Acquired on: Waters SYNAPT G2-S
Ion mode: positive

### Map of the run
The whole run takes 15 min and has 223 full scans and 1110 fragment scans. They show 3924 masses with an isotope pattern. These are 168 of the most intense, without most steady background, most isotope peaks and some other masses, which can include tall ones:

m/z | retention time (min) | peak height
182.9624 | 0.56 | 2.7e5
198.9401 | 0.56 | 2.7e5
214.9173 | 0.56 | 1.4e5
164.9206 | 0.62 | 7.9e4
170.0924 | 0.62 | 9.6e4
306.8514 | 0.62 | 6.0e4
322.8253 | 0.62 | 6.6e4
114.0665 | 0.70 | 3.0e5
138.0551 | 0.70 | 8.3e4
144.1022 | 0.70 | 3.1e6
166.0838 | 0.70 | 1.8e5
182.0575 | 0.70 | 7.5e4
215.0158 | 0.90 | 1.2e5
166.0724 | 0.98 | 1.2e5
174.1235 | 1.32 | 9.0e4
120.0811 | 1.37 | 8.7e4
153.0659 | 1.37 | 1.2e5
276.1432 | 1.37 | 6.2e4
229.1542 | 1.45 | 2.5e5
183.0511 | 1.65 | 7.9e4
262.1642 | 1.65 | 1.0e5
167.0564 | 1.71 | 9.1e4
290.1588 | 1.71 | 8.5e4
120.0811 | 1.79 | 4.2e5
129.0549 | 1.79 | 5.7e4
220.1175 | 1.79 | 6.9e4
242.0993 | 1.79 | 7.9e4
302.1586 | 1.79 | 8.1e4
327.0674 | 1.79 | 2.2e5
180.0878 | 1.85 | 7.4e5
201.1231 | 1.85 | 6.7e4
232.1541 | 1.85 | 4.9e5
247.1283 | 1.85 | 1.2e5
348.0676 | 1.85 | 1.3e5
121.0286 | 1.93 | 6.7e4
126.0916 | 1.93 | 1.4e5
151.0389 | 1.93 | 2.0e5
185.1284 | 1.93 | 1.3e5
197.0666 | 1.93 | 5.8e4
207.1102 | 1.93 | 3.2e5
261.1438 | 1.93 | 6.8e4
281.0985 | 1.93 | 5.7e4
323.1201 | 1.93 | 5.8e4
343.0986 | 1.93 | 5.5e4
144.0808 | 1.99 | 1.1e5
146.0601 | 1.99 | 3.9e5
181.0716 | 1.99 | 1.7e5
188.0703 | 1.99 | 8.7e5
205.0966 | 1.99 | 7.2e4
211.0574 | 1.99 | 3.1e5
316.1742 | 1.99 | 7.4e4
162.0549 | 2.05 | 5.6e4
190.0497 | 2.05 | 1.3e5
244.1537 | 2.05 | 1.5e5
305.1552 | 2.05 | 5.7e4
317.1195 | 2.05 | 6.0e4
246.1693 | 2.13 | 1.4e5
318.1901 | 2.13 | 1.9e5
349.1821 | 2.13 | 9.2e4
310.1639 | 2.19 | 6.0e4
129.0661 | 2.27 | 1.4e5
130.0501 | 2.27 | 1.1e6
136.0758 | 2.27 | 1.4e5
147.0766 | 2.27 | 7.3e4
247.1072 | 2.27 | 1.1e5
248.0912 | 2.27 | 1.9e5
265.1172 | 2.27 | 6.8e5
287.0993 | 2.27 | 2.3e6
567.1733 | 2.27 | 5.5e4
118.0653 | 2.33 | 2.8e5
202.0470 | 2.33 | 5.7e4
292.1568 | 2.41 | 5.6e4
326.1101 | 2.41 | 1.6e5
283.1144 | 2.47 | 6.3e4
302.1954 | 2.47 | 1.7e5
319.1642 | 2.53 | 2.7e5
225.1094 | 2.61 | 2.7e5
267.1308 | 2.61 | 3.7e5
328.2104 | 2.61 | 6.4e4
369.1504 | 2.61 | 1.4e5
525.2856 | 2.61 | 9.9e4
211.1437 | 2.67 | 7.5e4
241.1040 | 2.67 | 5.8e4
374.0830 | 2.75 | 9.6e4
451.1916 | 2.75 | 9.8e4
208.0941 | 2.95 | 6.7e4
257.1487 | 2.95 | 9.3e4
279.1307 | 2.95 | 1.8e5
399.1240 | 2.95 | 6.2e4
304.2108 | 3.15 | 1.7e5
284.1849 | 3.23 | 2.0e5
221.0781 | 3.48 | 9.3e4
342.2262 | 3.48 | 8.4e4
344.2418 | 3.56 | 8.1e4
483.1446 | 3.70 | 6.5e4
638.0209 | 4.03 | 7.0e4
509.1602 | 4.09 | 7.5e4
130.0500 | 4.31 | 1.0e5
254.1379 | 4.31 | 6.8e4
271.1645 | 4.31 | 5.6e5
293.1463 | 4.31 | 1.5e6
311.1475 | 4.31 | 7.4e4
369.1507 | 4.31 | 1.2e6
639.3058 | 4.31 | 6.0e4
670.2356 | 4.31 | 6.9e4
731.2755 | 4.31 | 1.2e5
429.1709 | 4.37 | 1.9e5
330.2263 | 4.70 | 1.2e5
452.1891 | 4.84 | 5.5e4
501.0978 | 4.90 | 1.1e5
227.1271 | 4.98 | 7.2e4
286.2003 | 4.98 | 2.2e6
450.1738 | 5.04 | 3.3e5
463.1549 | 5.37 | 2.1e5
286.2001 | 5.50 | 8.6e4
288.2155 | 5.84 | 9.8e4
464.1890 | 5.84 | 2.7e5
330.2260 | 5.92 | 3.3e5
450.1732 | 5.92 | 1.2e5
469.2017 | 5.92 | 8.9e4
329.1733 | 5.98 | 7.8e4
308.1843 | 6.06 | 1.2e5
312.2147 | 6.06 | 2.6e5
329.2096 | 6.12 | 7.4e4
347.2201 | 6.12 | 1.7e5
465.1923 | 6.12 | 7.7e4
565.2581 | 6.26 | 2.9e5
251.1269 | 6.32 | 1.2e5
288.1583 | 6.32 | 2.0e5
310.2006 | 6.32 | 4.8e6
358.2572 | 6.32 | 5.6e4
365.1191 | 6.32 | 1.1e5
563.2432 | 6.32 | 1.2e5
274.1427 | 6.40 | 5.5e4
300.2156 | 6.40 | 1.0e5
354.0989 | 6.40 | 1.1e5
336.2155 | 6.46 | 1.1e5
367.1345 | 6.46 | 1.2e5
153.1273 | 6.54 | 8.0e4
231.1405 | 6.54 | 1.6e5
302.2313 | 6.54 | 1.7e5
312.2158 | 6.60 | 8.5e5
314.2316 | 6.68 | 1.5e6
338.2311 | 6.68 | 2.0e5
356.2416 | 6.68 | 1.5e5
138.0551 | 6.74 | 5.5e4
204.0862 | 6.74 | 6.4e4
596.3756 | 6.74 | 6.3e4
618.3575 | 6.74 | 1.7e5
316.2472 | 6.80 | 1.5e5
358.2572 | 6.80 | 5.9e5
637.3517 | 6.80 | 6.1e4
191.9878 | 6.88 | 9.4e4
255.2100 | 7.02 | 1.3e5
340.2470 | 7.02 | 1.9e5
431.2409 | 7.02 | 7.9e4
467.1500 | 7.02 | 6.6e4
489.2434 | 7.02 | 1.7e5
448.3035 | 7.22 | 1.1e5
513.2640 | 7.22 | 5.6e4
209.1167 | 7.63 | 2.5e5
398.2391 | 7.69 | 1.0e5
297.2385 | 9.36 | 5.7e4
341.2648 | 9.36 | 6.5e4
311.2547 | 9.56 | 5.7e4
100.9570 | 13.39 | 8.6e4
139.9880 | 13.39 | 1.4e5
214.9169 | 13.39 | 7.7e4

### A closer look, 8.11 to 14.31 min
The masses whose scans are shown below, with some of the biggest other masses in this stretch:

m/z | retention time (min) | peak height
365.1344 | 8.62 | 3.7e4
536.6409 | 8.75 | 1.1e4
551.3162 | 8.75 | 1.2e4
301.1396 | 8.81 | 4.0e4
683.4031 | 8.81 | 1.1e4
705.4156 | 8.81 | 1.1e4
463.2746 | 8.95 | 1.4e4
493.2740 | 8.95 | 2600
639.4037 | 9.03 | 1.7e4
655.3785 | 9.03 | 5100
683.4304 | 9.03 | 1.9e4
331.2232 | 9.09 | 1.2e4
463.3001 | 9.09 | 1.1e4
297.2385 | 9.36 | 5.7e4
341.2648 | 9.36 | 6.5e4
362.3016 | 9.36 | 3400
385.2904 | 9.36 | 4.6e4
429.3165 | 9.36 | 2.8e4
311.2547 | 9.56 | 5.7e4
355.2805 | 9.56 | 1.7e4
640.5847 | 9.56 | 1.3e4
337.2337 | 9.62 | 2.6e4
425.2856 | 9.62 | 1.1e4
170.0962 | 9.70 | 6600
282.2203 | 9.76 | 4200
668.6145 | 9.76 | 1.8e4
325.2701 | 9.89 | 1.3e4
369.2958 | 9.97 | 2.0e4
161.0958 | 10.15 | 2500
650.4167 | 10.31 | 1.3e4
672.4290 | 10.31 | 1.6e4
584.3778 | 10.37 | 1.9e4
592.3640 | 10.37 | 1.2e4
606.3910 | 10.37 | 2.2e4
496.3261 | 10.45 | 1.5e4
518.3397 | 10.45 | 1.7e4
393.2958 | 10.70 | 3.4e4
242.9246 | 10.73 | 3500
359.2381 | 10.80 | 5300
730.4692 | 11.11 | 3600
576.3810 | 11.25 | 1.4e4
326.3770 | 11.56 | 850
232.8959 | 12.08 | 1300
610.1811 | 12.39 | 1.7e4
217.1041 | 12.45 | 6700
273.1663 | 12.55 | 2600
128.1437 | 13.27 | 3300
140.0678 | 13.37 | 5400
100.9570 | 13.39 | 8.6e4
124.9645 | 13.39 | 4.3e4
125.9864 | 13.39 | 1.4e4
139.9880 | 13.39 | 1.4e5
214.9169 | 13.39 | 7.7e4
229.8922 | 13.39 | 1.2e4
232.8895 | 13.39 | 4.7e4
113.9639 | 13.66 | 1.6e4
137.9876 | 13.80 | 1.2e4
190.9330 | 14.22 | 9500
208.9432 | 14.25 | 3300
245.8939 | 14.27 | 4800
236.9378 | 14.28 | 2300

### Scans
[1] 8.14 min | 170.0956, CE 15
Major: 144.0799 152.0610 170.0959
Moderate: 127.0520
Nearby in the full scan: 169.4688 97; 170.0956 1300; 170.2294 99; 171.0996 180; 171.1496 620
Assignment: Ion formula probably C12H12N+.
Peak formulas, by exact mass:
  m/z 144.0799 C10H10N+ (C2H2 lost)
  m/z 170.0959 C12H12N+ (precursor)

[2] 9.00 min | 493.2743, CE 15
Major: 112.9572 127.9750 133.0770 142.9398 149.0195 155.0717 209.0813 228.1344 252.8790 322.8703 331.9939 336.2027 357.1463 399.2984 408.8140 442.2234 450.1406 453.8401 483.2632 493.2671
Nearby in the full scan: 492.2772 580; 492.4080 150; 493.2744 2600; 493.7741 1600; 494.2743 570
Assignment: Ion formula probably C25H42NaO8+. Possibly formed in the source. Much of the strong signal is not assigned to this ion. The spectrum may be mixed.

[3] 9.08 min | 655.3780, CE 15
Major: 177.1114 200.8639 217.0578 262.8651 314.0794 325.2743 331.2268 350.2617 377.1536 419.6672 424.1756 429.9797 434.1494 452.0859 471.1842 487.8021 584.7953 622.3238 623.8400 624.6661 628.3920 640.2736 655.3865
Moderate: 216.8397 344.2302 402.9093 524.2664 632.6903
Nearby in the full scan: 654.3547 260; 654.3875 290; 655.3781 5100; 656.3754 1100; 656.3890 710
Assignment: Ion formula probably C33H60KO10+. This ion alone may not settle the call. Much of the strong signal is not assigned to this ion.

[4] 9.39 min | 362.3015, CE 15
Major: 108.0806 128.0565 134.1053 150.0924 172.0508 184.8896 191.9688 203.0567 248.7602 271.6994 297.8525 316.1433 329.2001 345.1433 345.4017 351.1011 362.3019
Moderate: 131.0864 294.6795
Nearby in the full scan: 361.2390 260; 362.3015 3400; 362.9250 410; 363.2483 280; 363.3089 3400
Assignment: Fragments with one fitting formula: 150.0924 C9H12NO+, 131.0864 C10H11+. No confident formula. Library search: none.

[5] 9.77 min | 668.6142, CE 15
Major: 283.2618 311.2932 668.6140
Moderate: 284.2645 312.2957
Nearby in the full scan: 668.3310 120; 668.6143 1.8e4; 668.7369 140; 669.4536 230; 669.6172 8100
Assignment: Ion formula probably C41H82NO5+.
Peak formulas, by exact mass:
  m/z 283.2618 C18H35O2+
  m/z 311.2932 C20H39O2+
  m/z 668.6140 C41H82NO5+ (precursor)

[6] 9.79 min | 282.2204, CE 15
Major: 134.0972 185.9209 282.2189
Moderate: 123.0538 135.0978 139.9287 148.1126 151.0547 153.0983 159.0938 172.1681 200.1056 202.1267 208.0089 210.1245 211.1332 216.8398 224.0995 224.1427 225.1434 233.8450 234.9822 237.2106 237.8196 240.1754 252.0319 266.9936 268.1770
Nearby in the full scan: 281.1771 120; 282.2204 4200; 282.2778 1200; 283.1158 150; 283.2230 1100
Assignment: Fragments with one fitting formula: 148.1126 C10H14N+, 134.0972 C9H12N+. Formula candidates: C20H28N+ 0.11. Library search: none.

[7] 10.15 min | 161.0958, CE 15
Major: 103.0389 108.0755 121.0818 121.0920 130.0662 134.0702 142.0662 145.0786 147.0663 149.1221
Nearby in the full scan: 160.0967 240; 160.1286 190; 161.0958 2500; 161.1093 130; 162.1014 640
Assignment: Ion formula probably C11H13O+. This scan alone may not settle the call. Much of the strong signal is not assigned to this ion.

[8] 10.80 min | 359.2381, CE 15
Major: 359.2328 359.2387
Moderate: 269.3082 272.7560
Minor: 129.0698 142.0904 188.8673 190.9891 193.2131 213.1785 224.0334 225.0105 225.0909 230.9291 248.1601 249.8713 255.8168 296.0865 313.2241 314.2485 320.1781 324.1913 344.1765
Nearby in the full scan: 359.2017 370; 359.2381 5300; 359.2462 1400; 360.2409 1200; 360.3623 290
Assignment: Precursor loses C6H10O4 to 213.1785. Fragments with one fitting formula: 129.0698 C10H9+. No confident formula. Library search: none.

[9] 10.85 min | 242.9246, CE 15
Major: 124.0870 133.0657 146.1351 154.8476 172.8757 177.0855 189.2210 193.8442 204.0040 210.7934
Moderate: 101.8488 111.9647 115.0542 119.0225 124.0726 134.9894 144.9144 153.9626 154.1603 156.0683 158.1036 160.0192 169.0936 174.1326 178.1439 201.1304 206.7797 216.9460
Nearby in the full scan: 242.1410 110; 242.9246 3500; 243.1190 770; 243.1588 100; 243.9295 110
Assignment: No confident formula. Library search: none.

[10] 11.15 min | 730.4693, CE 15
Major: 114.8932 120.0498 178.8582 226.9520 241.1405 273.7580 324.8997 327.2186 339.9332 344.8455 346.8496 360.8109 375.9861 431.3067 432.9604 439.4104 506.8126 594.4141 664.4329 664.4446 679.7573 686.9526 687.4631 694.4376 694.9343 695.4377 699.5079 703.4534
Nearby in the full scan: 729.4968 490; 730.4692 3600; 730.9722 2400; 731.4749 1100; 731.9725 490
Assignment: Precursor loses H2O + NH3 to 695.4377, HNCO to 687.4631. No confident formula. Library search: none.

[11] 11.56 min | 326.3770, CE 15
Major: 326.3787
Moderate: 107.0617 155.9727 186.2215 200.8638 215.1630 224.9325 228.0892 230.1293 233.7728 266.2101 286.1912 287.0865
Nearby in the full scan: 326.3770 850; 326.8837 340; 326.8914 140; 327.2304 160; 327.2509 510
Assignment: Tentatively Didecyl-dimethylammonium, CCCCCCCCCC[N+](C)(C)CCCCCCCCCC or a related isomer (C22H48N, [M]+). Much of the strong signal is not assigned to this ion. The spectrum may be mixed.

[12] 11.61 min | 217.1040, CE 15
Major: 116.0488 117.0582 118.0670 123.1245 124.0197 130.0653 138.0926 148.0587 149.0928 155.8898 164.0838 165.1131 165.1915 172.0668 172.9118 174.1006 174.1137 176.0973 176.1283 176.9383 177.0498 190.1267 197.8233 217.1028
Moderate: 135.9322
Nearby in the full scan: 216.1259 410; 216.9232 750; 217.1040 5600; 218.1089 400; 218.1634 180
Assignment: No confident formula. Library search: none.

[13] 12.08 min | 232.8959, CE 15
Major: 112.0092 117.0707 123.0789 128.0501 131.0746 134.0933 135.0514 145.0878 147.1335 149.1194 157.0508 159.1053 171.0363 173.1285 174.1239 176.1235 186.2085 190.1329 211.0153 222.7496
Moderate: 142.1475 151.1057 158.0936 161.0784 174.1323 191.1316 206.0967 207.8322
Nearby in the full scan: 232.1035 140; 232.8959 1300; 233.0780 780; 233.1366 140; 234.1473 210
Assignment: No confident formula. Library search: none. The spectrum may be mixed.

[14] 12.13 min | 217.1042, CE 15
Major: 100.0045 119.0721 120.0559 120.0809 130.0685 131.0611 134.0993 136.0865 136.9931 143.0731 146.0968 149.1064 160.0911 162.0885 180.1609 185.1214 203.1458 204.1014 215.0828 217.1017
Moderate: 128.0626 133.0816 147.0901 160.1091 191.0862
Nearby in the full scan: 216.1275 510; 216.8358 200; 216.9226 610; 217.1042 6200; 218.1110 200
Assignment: Fragments with one fitting formula: 120.0809 C8H10N+. No confident formula. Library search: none.

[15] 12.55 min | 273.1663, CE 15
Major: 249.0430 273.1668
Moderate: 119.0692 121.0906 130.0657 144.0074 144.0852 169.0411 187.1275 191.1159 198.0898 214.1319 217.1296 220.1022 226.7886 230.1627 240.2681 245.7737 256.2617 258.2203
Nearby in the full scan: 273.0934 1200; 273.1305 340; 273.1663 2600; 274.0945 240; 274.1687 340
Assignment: Fragments with one fitting formula: 119.0692 C5H11O3+. No confident formula. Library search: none. The spectrum may be mixed.

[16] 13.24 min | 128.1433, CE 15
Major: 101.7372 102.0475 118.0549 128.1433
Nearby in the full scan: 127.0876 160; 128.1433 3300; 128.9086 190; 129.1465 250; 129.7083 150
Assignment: Ion formula C8H18N+; adduct and structure open. This scan alone may not settle the call. Much of the strong signal is not assigned to this ion. The spectrum may be mixed.

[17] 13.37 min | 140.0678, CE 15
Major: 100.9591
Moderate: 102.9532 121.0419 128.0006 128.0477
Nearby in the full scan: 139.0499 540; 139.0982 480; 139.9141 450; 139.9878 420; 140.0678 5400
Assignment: Likely inorganic or metal-containing ion. This scan alone may not settle the call. The spectrum may be mixed.

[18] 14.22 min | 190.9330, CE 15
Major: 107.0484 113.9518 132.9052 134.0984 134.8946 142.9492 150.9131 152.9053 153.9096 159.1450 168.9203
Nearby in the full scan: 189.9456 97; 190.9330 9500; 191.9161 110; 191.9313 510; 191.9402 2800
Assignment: Likely inorganic or metal-containing ion. This scan alone may not settle the call.

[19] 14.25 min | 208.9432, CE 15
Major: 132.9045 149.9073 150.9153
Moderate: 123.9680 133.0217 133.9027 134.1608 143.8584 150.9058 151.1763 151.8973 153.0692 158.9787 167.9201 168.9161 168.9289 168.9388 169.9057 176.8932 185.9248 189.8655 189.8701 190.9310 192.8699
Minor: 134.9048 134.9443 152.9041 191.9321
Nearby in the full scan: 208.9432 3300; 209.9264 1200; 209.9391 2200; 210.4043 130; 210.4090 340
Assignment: Likely inorganic or metal-containing ion.

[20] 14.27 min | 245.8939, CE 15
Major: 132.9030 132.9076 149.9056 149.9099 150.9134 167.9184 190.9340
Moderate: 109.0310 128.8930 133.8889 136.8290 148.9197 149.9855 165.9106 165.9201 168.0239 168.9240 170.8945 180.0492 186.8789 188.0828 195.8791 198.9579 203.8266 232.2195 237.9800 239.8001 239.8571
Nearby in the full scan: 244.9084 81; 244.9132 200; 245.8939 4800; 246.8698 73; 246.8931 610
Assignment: Likely inorganic or metal-containing ion. This scan alone may not settle the call.

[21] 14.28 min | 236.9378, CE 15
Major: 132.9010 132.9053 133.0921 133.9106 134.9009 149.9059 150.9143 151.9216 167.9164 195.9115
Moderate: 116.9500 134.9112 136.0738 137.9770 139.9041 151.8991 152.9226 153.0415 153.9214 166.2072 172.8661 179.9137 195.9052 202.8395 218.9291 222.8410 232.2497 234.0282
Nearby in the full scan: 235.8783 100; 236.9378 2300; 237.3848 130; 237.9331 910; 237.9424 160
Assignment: Likely inorganic or metal-containing ion. This scan alone may not settle the call.

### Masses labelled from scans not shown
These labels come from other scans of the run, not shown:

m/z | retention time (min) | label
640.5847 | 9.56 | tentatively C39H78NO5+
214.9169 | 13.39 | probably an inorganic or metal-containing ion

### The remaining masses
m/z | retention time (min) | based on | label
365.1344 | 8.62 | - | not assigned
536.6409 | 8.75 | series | probably an ethoxylated polymer, in a series 44.026 Da apart in neutral mass
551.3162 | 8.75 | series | probably an ethoxylated polymer, in a series 44.026 Da apart in neutral mass
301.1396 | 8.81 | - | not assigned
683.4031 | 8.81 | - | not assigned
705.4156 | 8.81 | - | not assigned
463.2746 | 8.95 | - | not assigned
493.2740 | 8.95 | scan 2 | tentatively C25H42NaO8+ (the spectrum may be mixed)
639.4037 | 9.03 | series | probably an ethoxylated polymer, in a series 44.026 Da apart in neutral mass
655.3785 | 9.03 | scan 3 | tentatively C33H60KO10+ (the spectrum may be mixed)
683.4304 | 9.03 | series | probably an ethoxylated polymer, in a series 44.026 Da apart in neutral mass
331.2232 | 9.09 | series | probably an ethoxylated polymer, in a series 44.026 Da apart in neutral mass
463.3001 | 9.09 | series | probably an ethoxylated polymer, in a series 44.026 Da apart in neutral mass
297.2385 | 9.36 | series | probably an ethoxylated polymer, in a series 44.026 Da apart in neutral mass
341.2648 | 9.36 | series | probably an ethoxylated polymer, in a series 44.026 Da apart in neutral mass
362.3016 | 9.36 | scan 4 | not assigned
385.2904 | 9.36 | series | probably an ethoxylated polymer, in a series 44.026 Da apart in neutral mass
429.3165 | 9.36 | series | probably an ethoxylated polymer, in a series 44.026 Da apart in neutral mass
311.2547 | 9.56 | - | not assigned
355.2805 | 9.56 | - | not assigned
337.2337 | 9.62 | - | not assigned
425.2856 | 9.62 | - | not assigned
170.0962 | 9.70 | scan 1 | tentatively C12H12N+
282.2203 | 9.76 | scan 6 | not assigned
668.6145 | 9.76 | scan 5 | tentatively C41H82NO5+
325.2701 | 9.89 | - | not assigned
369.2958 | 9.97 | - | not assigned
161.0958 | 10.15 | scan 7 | tentatively C11H13O+ (the spectrum may be mixed)
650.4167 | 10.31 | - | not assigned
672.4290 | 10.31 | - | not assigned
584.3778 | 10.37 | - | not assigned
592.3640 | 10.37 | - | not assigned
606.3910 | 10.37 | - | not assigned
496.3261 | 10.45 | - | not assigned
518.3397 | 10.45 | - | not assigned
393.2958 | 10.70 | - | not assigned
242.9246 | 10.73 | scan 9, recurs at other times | not assigned (perhaps background, or a peak's tail)
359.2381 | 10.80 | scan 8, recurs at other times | not assigned (perhaps background, or a peak's tail)
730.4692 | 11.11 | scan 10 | not assigned
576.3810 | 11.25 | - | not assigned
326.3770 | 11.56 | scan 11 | tentatively Didecyl-dimethylammonium or an isomer, C22H48N [M]+ (the spectrum may be mixed), usually a lab contaminant
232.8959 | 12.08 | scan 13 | not assigned
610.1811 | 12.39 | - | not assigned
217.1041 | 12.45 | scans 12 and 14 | not assigned
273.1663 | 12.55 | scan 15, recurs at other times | not assigned (perhaps background, or a peak's tail)
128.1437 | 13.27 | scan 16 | probably C8H18N+ (the spectrum may be mixed)
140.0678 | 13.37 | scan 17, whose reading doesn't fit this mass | not assigned
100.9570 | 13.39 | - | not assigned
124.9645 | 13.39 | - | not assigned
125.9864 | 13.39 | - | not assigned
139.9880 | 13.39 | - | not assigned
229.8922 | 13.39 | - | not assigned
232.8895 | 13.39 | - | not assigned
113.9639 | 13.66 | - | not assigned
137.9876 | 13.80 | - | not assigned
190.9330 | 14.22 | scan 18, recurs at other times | probably an inorganic or metal-containing ion (perhaps background, or a peak's tail)
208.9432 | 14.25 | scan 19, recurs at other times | probably an inorganic or metal-containing ion (perhaps background, or a peak's tail)
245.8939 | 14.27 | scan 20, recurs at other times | probably an inorganic or metal-containing ion (perhaps background, or a peak's tail)
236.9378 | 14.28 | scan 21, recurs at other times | probably an inorganic or metal-containing ion (perhaps background, or a peak's tail)